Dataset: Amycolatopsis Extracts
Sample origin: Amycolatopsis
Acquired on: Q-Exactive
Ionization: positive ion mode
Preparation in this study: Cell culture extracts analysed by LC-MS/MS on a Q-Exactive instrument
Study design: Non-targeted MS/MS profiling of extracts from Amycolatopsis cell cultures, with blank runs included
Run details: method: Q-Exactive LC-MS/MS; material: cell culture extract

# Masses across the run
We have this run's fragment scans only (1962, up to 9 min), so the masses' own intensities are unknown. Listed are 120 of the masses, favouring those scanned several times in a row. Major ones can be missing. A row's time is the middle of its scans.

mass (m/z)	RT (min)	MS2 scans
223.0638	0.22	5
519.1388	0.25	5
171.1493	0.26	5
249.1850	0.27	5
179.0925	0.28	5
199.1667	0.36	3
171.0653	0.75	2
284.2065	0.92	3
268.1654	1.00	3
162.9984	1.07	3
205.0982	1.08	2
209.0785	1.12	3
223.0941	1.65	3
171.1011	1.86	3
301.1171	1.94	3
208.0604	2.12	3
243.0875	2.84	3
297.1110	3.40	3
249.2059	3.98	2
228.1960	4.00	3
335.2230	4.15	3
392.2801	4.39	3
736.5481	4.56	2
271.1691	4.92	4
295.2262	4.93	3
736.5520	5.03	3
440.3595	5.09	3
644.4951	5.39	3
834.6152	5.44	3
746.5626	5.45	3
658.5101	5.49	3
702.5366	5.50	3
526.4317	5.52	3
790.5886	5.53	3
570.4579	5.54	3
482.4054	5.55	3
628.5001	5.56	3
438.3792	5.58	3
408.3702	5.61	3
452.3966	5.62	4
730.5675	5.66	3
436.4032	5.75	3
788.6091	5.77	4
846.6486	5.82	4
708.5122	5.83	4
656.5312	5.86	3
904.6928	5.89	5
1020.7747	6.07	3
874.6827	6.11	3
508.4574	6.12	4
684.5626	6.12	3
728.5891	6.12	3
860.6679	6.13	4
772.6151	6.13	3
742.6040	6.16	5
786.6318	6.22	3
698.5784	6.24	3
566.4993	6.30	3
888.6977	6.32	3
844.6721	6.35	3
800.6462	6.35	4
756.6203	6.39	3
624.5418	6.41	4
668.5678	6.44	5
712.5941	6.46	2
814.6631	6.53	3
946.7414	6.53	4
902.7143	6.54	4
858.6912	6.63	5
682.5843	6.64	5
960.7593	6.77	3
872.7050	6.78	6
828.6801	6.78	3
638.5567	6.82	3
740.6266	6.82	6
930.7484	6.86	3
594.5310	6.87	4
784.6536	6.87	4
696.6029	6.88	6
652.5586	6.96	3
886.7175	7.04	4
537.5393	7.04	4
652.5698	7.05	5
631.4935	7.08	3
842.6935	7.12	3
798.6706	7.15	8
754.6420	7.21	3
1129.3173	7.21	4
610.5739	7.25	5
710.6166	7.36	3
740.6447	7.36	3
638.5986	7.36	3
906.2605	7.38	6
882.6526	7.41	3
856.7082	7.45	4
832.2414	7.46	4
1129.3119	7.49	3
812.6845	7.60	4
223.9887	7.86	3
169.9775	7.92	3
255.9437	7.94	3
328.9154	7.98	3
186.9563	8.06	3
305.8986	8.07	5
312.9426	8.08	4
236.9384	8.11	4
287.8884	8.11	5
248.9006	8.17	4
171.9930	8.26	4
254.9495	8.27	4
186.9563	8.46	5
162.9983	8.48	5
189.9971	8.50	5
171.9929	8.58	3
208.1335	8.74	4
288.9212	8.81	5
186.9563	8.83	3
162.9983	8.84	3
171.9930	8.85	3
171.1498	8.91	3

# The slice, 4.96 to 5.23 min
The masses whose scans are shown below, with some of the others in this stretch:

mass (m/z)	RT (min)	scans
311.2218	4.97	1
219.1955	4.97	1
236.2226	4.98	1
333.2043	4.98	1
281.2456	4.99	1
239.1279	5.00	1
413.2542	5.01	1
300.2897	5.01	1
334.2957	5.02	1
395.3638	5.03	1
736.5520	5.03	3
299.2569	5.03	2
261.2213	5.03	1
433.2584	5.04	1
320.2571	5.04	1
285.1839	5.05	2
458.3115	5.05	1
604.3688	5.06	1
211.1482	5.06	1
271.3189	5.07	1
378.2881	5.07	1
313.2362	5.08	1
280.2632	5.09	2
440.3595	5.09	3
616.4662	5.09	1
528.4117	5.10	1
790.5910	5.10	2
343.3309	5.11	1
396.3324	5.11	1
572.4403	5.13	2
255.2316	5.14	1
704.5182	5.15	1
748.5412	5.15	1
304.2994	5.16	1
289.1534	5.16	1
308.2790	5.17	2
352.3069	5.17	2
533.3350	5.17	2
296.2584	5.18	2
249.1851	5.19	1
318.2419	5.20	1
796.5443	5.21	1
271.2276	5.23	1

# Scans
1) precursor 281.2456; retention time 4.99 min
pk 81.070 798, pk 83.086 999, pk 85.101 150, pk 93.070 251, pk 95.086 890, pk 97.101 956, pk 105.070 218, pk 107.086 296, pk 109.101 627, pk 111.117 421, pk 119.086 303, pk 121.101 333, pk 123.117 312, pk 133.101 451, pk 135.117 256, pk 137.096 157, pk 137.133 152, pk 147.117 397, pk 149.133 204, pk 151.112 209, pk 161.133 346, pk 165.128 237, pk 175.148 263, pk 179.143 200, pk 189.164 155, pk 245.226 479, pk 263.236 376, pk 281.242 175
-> Ion formula C18H33O2+; adduct and structure open.
Fragment ions:
- 263.236 = C18H31O+
- 245.226 = C18H29+
- 179.143 = C12H19O+
- 165.128 = C11H17O+
- 151.112 = C10H15O+
- 149.133 = C11H17+
- 147.117 = C11H15+
- 137.133 = C10H17+
- 137.096 = C9H13O+
- 135.117 = C10H15+
- 133.101 = C10H13+
- 123.117 = C9H15+
- 121.101 = C9H13+
- 119.086 = C9H11+
- 111.117 = C8H15+
- 109.101 = C8H13+
- 107.086 = C8H11+
- 105.070 = C8H9+
- 97.101 = C7H13+
- 95.086 = C7H11+
- 93.070 = C7H9+
- 85.101 = C6H13+
- 83.086 = C6H11+
- 81.070 = C6H9+

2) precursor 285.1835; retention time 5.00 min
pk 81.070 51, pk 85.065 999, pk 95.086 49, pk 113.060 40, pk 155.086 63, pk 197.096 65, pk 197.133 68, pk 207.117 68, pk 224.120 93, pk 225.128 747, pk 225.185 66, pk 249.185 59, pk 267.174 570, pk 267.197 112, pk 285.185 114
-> Best ion formula, uncertain: C19H25O2+.
Fragment ions:
- 285.185 = precursor
- 267.174 = C19H23O+
- 225.128 = C16H17O+
- 207.117 = C16H15+
- 197.133 = C15H17+
- 197.096 = C14H13O+
- 155.086 = C12H11+
- 113.060 = C6H9O2+
- 95.086 = C7H11+
- 85.065 = C5H9O+
- 81.070 = C6H9+

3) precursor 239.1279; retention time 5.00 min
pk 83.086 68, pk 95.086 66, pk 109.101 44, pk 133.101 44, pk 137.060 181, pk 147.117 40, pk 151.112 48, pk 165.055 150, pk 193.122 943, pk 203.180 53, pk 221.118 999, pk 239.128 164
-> Level 3: related to the [M+H]+ ion of a known compound, CC(C(=O)O)=C1CCC2(C)CCC(O)C(C)C2C1=O, with -C2H4 (-28.0313 Da). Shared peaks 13, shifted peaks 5. Formula C13H18O4, [M+H]+. The link is tentative.
Fragment ions:
- 239.128 = precursor
- 221.118 = C13H17O3+
- 193.122 = C12H17O2+
- 147.117 = C11H15+
- 133.101 = C10H13+
- 109.101 = C8H13+
- 95.086 = C7H11+
- 83.086 = C6H11+

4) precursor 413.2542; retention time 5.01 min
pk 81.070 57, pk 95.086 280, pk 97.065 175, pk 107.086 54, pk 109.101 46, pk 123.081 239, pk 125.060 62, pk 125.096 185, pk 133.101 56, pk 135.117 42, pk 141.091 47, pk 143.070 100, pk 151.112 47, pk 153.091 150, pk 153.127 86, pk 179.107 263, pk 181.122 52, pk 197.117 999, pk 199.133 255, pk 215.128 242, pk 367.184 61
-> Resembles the [M+H]+ spectrum of 2-[5-[2-[2-[5-(2-oxopropyl)oxolan-2-yl]propanoyloxy]butyl]oxolan-2-yl]propanoic acid (CCC(CC1CCC(C(C)C(=O)O)O1)OC(=O)C(C)C1CCC(CC(C)=O)O1, m/z 399.2377); the precursor differs by +CH2. 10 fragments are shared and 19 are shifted. That gives C22H36O7 ([M+H]+). Suggests one more CH2 (methylated form or homolog). The formula is firmer than the structure.
Fragment ions:
- 215.128 = C11H19O4+
- 199.133 = C11H19O3+
- 197.117 = C11H17O3+
- 181.122 = C11H17O2+
- 179.107 = C11H15O2+
- 153.127 = C10H17O+
- 151.112 = C10H15O+
- 143.070 = C7H11O3+
- 141.091 = C8H13O2+
- 135.117 = C10H15+
- 133.101 = C10H13+
- 125.096 = C8H13O+
- 125.060 = C7H9O2+
- 123.081 = C8H11O+
- 109.101 = C8H13+
- 107.086 = C8H11+
- 97.065 = C6H9O+
- 95.086 = C7H11+
- 81.070 = C6H9+

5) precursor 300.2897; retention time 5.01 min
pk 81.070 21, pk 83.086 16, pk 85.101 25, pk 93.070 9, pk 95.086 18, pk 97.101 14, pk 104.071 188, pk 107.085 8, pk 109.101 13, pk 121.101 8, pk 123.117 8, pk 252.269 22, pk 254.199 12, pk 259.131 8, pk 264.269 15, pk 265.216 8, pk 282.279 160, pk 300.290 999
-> Ion C18H38NO2+, likely [M+H]+ of C18H37NO2; structure open.
Fragment ions:
- 300.290 = precursor
- 282.279 = C18H36NO+
- 264.269 = C18H34N+
- 252.269 = C17H34N+
- 123.117 = C9H15+
- 121.101 = C9H13+
- 109.101 = C8H13+
- 107.085 = C8H11+
- 104.071 = C4H10NO2+
- 97.101 = C7H13+
- 95.086 = C7H11+
- 93.070 = C7H9+
- 85.101 = C6H13+
- 83.086 = C6H11+
- 81.070 = C6H9+

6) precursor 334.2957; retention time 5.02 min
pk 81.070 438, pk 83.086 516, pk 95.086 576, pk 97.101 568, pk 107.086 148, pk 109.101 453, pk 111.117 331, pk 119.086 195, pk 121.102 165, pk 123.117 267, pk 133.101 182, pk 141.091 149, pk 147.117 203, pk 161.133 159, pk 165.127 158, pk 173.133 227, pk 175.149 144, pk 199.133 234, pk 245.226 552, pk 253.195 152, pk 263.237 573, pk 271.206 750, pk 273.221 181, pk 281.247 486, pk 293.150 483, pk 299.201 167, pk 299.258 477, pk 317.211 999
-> Best ion formula, uncertain: C18H40NO4+. This scan alone may not settle the call.
Fragment ions:
- 299.258 = C18H35O3+
- 281.247 = C18H33O2+
- 263.237 = C18H31O+
- 245.226 = C18H29+
- 175.149 = C13H19+
- 173.133 = C13H17+
- 165.127 = C11H17O+
- 161.133 = C12H17+
- 147.117 = C11H15+
- 141.091 = C8H13O2+
- 133.101 = C10H13+
- 123.117 = C9H15+
- 121.102 = C9H13+
- 119.086 = C9H11+
- 111.117 = C8H15+
- 109.101 = C8H13+
- 107.086 = C8H11+
- 97.101 = C7H13+
- 95.086 = C7H11+
- 83.086 = C6H11+
- 81.070 = C6H9+

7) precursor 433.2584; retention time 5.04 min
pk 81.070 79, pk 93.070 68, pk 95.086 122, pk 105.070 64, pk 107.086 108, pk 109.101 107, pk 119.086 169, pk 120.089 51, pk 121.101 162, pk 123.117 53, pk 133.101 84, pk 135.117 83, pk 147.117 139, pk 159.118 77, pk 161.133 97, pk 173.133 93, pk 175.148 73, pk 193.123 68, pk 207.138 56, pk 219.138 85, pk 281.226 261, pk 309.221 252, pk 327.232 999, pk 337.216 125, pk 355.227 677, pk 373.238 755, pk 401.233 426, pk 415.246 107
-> Ion C25H37O6+, likely [M+H]+ of C25H36O6; structure open.
Fragment ions:
- 415.246 = C25H35O5+
- 401.233 = C24H33O5+
- 373.238 = C23H33O4+
- 355.227 = C23H31O3+
- 337.216 = C23H29O2+
- 327.232 = C22H31O2+
- 309.221 = C22H29O+
- 281.226 = C21H29+
- 219.138 = C14H19O2+
- 207.138 = C13H19O2+
- 193.123 = C12H17O2+
- 175.148 = C13H19+
- 173.133 = C13H17+
- 161.133 = C12H17+
- 159.118 = C12H15+
- 147.117 = C11H15+
- 135.117 = C10H15+
- 133.101 = C10H13+
- 123.117 = C9H15+
- 121.101 = C9H13+
- 119.086 = C9H11+
- 109.101 = C8H13+
- 107.086 = C8H11+
- 105.070 = C8H9+
- 95.086 = C7H11+
- 93.070 = C7H9+
- 81.070 = C6H9+

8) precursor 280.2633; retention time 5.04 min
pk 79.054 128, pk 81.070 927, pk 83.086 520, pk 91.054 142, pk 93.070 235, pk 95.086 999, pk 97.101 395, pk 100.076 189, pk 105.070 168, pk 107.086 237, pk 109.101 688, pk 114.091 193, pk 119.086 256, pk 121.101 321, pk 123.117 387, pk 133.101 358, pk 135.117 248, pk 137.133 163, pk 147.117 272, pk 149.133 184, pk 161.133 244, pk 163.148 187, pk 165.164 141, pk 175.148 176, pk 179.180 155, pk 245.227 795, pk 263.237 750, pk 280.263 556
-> Ion formula C18H34NO+; adduct and structure open.
Fragment ions:
- 280.263 = precursor
- 263.237 = C18H31O+
- 245.227 = C18H29+
- 179.180 = C13H23+
- 165.164 = C12H21+
- 163.148 = C12H19+
- 149.133 = C11H17+
- 147.117 = C11H15+
- 137.133 = C10H17+
- 135.117 = C10H15+
- 133.101 = C10H13+
- 123.117 = C9H15+
- 121.101 = C9H13+
- 119.086 = C9H11+
- 114.091 = C6H12NO+
- 109.101 = C8H13+
- 107.086 = C8H11+
- 105.070 = C8H9+
- 100.076 = C5H10NO+
- 97.101 = C7H13+
- 95.086 = C7H11+
- 93.070 = C7H9+
- 91.054 = C7H7+
- 83.086 = C6H11+
- 81.070 = C6H9+
- 79.054 = C6H7+

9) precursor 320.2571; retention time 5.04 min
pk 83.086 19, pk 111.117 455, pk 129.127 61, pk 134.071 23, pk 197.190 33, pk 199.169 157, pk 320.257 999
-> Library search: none. Tentative formulas, best first: C20H34NO2+ 0.19. Small ions: 111.117 C8H15+.

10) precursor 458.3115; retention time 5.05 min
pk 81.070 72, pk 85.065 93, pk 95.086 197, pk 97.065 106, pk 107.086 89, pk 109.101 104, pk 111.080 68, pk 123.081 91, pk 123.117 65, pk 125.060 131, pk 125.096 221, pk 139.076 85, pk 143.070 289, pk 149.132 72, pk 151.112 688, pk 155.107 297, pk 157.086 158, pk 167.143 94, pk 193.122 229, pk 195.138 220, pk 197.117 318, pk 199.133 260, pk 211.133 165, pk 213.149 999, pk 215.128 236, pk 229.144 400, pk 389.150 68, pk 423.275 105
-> Best ion formula, uncertain: C24H44NO7+.
Fragment ions:
- 423.275 = C24H39O6+
- 229.144 = C12H21O4+
- 215.128 = C11H19O4+
- 213.149 = C12H21O3+
- 211.133 = C12H19O3+
- 199.133 = C11H19O3+
- 197.117 = C11H17O3+
- 195.138 = C12H19O2+
- 193.122 = C12H17O2+
- 167.143 = C11H19O+
- 157.086 = C8H13O3+
- 155.107 = C9H15O2+
- 151.112 = C10H15O+
- 149.132 = C11H17+
- 143.070 = C7H11O3+
- 139.076 = C8H11O2+
- 125.096 = C8H13O+
- 125.060 = C7H9O2+
- 123.117 = C9H15+
- 123.081 = C8H11O+
- 111.080 = C7H11O+
- 109.101 = C8H13+
- 107.086 = C8H11+
- 97.065 = C6H9O+
- 95.086 = C7H11+
- 85.065 = C5H9O+
- 81.070 = C6H9+

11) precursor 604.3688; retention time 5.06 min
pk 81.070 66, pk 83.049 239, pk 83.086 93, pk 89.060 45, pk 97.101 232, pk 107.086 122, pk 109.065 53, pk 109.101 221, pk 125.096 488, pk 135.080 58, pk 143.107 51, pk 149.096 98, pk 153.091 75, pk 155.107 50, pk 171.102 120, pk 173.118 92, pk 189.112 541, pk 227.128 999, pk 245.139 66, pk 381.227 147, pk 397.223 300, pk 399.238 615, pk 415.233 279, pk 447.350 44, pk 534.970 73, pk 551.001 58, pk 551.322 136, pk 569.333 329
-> Best ion formula, uncertain: C30H54NO11+.
Fragment ions:
- 569.333 = C30H49O10+
- 551.322 = C30H47O9+
- 415.233 = C21H35O8+
- 399.238 = C21H35O7+
- 397.223 = C21H33O7+
- 381.227 = C21H33O6+
- 245.139 = C12H21O5+
- 227.128 = C12H19O4+
- 189.112 = C9H17O4+
- 173.118 = C9H17O3+
- 171.102 = C9H15O3+
- 155.107 = C9H15O2+
- 153.091 = C9H13O2+
- 149.096 = C10H13O+
- 143.107 = C8H15O2+
- 135.080 = C9H11O+
- 125.096 = C8H13O+
- 109.101 = C8H13+
- 109.065 = C7H9O+
- 107.086 = C8H11+
- 97.101 = C7H13+
- 89.060 = C4H9O2+
- 83.086 = C6H11+
- 83.049 = C5H7O+
- 81.070 = C6H9+

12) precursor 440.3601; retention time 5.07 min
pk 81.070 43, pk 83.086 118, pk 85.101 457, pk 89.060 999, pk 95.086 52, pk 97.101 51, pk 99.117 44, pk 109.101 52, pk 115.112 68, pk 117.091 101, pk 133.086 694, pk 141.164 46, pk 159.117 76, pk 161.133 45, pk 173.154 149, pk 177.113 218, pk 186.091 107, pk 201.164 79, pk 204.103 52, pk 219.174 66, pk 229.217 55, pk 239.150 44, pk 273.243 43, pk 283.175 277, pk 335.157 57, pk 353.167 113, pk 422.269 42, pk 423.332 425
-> Ion C22H50NO7+, likely [M+NH4]+ of C22H46O7; structure open. Class: Organooxygen compounds.
Fragment ions:
- 423.332 = C22H47O7+
- 283.175 = C12H27O7+
- 239.150 = C10H23O6+
- 229.217 = C14H29O2+
- 219.174 = C15H23O+
- 201.164 = C15H21+
- 177.113 = C8H17O4+
- 173.154 = C10H21O2+
- 161.133 = C12H17+
- 159.117 = C12H15+
- 141.164 = C10H21+
- 133.086 = C6H13O3+
- 117.091 = C6H13O2+
- 115.112 = C7H15O+
- 109.101 = C8H13+
- 99.117 = C7H15+
- 97.101 = C7H13+
- 95.086 = C7H11+
- 89.060 = C4H9O2+
- 85.101 = C6H13+
- 83.086 = C6H11+
- 81.070 = C6H9+
Chance of each structure for C22H46O7 [M+NH4]+:
- CCCCCCCCCCOCCOCCOCCOCCOCCOCCO (0.44)
- CC(C)CCCCCCCOCCOCCOCCOCCOCCOCCO (0.05)
- not listed (0.51)

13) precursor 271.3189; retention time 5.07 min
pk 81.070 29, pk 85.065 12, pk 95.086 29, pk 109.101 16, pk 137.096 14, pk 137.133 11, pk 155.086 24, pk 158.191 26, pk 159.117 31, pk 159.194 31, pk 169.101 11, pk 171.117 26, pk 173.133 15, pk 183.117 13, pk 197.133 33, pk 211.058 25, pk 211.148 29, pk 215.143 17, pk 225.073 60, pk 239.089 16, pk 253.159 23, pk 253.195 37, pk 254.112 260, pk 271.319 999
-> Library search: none. No formula scored well.

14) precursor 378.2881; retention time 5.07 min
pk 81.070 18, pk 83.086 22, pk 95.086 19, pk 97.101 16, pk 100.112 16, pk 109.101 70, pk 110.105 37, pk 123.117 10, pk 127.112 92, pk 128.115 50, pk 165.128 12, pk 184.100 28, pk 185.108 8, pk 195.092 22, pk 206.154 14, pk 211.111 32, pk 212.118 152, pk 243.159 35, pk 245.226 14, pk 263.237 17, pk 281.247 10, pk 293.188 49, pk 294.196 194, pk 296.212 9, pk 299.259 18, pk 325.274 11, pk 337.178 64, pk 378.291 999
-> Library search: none. No formula scored well. Small ions: 123.117 C9H15+, 109.101 C8H13+, 100.112 C6H14N+, 97.101 C7H13+, 95.086 C7H11+, 83.086 C6H11+, 81.070 C6H9+.

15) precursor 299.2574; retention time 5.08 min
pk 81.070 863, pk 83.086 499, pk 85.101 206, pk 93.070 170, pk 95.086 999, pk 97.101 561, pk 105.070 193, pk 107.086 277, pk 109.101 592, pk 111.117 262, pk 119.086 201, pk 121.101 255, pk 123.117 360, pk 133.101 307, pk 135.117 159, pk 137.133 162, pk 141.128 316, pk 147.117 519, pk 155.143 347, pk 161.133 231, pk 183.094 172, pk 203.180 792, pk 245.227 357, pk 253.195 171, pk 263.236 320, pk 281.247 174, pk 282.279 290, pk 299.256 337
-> Ion formula C18H35O3+; adduct and structure open. Class: Fatty Acyls.
Fragment ions:
- 299.256 = precursor
- 281.247 = C18H33O2+
- 263.236 = C18H31O+
- 245.227 = C18H29+
- 203.180 = C15H23+
- 161.133 = C12H17+
- 155.143 = C10H19O+
- 147.117 = C11H15+
- 141.128 = C9H17O+
- 137.133 = C10H17+
- 135.117 = C10H15+
- 133.101 = C10H13+
- 123.117 = C9H15+
- 121.101 = C9H13+
- 119.086 = C9H11+
- 111.117 = C8H15+
- 109.101 = C8H13+
- 107.086 = C8H11+
- 105.070 = C8H9+
- 97.101 = C7H13+
- 95.086 = C7H11+
- 93.070 = C7H9+
- 85.101 = C6H13+
- 83.086 = C6H11+
- 81.070 = C6H9+

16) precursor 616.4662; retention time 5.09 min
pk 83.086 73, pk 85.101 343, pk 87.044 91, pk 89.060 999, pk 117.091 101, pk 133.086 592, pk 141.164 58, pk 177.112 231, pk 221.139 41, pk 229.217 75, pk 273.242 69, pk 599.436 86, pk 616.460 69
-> [M+NH4]+ of C30H62O11; a weak lead is CCCCCCCCCCOCCOCCOCCOCCOCCOCCOCCOCCOCCOCCO or something close to it.
Fragment ions:
- 616.460 = precursor
- 599.436 = C30H63O11+
- 273.242 = C16H33O3+
- 229.217 = C14H29O2+
- 221.139 = C10H21O5+
- 177.112 = C8H17O4+
- 141.164 = C10H21+
- 133.086 = C6H13O3+
- 117.091 = C6H13O2+
- 89.060 = C4H9O2+
- 87.044 = C4H7O2+
- 85.101 = C6H13+
- 83.086 = C6H11+

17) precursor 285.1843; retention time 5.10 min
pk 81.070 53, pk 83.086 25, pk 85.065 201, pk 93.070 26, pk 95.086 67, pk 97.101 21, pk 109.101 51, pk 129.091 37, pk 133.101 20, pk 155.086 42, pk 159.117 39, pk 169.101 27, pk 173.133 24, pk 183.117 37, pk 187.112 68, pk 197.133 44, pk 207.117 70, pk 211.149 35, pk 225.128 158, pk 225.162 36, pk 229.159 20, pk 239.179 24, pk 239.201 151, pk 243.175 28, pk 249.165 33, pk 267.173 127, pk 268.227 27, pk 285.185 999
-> Ion formula C19H25O2+; adduct and structure open.
Fragment ions:
- 285.185 = precursor
- 267.173 = C19H23O+
- 249.165 = C19H21+
- 243.175 = C17H23O+
- 239.179 = C18H23+
- 229.159 = C16H21O+
- 225.128 = C16H17O+
- 211.149 = C16H19+
- 207.117 = C16H15+
- 197.133 = C15H17+
- 187.112 = C13H15O+
- 183.117 = C14H15+
- 173.133 = C13H17+
- 169.101 = C13H13+
- 159.117 = C12H15+
- 155.086 = C12H11+
- 133.101 = C10H13+
- 129.091 = C7H13O2+
- 109.101 = C8H13+
- 97.101 = C7H13+
- 95.086 = C7H11+
- 93.070 = C7H9+
- 85.065 = C5H9O+
- 83.086 = C6H11+
- 81.070 = C6H9+
Chance of each structure for C19H24O2 [M+H]+:
- CC(C)c1ccc2c(c1)C(=O)CC1C(C)C(=O)CCC21C (0.16)
- not listed (0.84)

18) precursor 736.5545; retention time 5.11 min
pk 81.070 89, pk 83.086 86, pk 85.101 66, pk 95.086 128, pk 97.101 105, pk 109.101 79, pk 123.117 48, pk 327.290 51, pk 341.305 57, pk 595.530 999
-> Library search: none. Tentative formulas, best first: C39H78NO11+ 0.10. Small ions: 109.101 C8H13+, 97.101 C7H13+, 95.086 C7H11+, 85.101 C6H13+, 83.086 C6H11+, 81.070 C6H9+.

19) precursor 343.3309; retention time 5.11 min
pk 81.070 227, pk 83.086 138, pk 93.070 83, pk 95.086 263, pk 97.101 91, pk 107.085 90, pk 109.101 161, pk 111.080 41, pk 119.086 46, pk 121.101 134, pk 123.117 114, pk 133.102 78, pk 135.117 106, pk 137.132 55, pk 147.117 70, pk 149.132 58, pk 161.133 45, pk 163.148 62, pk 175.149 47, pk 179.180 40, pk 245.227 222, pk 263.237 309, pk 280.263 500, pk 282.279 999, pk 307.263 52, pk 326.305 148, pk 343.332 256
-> Ion C20H43N2O2+, likely [M+H]+ of C20H42N2O2; structure open.
Fragment ions:
- 343.332 = precursor
- 326.305 = C20H40NO2+
- 282.279 = C18H36NO+
- 280.263 = C18H34NO+
- 179.180 = C13H23+
- 175.149 = C13H19+
- 163.148 = C12H19+
- 161.133 = C12H17+
- 149.132 = C11H17+
- 147.117 = C11H15+
- 137.132 = C10H17+
- 135.117 = C10H15+
- 133.102 = C10H13+
- 123.117 = C9H15+
- 121.101 = C9H13+
- 119.086 = C9H11+
- 111.080 = C7H11O+
- 109.101 = C8H13+
- 107.085 = C8H11+
- 97.101 = C7H13+
- 95.086 = C7H11+
- 93.070 = C7H9+
- 83.086 = C6H11+
- 81.070 = C6H9+

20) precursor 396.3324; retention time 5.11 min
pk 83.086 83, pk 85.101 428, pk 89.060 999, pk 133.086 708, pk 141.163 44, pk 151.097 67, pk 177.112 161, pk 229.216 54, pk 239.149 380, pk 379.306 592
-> [M+NH4]+ of C20H42O6; a weak lead is 2-[2-[2-[2-(2-decoxyethoxy)ethoxy]ethoxy]ethoxy]ethanol, CCCCCCCCCCOCCOCCOCCOCCOCCO or something close to it.
Fragment ions:
- 379.306 = C20H43O6+
- 239.149 = C10H23O6+
- 177.112 = C8H17O4+
- 151.097 = C6H15O4+
- 141.163 = C10H21+
- 133.086 = C6H13O3+
- 89.060 = C4H9O2+
- 85.101 = C6H13+
- 83.086 = C6H11+

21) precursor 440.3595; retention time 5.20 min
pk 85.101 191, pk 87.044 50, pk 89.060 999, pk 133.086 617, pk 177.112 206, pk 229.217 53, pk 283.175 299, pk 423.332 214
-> Ion C22H50NO7+, likely [M+NH4]+ of C22H46O7; structure open. Class: Organooxygen compounds.
Fragment ions:
- 423.332 = C22H47O7+
- 283.175 = C12H27O7+
- 229.217 = C14H29O2+
- 177.112 = C8H17O4+
- 133.086 = C6H13O3+
- 89.060 = C4H9O2+
- 87.044 = C4H7O2+
- 85.101 = C6H13+
Chance of each structure for C22H46O7 [M+NH4]+:
- CCCCCCCCCCOCCOCCOCCOCCOCCOCCO (0.45)
- CC(C)CCCCCCCOCCOCCOCCOCCOCCOCCO (0.06)
- not listed (0.49)

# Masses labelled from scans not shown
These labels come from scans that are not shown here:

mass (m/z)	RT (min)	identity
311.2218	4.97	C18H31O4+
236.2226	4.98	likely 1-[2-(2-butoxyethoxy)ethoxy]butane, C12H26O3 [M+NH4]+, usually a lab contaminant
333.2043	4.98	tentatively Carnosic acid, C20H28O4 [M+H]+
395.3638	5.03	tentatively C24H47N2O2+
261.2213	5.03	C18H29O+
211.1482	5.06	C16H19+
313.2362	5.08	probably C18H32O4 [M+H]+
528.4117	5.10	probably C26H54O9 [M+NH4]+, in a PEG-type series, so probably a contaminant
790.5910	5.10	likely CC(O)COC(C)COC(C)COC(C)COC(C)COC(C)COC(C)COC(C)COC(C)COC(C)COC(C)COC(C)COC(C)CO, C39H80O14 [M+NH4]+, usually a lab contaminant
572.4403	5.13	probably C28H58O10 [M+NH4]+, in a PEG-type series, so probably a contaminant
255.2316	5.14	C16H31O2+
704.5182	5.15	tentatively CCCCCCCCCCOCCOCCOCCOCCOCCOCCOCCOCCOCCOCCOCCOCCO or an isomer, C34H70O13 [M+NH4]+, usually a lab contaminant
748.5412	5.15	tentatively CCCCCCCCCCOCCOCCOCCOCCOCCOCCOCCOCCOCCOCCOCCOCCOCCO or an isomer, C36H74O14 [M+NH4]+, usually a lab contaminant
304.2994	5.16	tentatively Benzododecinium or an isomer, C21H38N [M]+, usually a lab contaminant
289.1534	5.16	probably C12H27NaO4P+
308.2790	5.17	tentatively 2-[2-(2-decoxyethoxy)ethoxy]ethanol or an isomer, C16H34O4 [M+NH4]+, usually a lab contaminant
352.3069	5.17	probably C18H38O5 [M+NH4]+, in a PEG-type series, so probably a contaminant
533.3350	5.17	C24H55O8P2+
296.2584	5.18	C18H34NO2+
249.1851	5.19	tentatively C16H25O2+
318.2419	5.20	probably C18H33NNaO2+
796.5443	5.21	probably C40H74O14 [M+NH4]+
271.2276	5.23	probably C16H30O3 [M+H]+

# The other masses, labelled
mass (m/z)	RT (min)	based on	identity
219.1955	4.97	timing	probably [M+H]+ of the molecule that gives 236.2226 (likely 1-[2-(2-butoxyethoxy)ethoxy]butane), usually a lab contaminant
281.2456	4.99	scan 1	C18H33O2+
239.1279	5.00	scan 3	probably C13H18O4 [M+H]+
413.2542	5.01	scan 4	probably C22H36O7 [M+H]+
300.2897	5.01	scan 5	probably C18H37NO2 [M+H]+
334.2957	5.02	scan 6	tentatively C18H40NO4+
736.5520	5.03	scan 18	unknown
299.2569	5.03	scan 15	C18H35O3+
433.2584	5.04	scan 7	probably C25H36O6 [M+H]+
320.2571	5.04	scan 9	unknown
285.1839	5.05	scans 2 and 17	tentatively C19H25O2+
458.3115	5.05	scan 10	tentatively C24H44NO7+
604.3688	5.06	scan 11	tentatively C30H54NO11+
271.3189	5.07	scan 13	unknown
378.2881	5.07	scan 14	unknown
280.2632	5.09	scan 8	C18H34NO+
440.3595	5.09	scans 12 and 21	probably C22H46O7 [M+NH4]+, in a PEG-type series, so probably a contaminant
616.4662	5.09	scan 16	tentatively CCCCCCCCCCOCCOCCOCCOCCOCCOCCOCCOCCOCCOCCO or an isomer, C30H62O11 [M+NH4]+, usually a lab contaminant
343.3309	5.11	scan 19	probably C20H42N2O2 [M+H]+
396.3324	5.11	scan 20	tentatively 2-[2-[2-[2-(2-decoxyethoxy)ethoxy]ethoxy]ethoxy]ethanol or an isomer, C20H42O6 [M+NH4]+, usually a lab contaminant

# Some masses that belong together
- At 4.98 min, 2 masses probably come from one molecule, likely 1-[2-(2-butoxyethoxy)ethoxy]butane (C12H26O3), usually a lab contaminant: 236.2226 [M+NH4]+ and 219.1955 [M+H]+.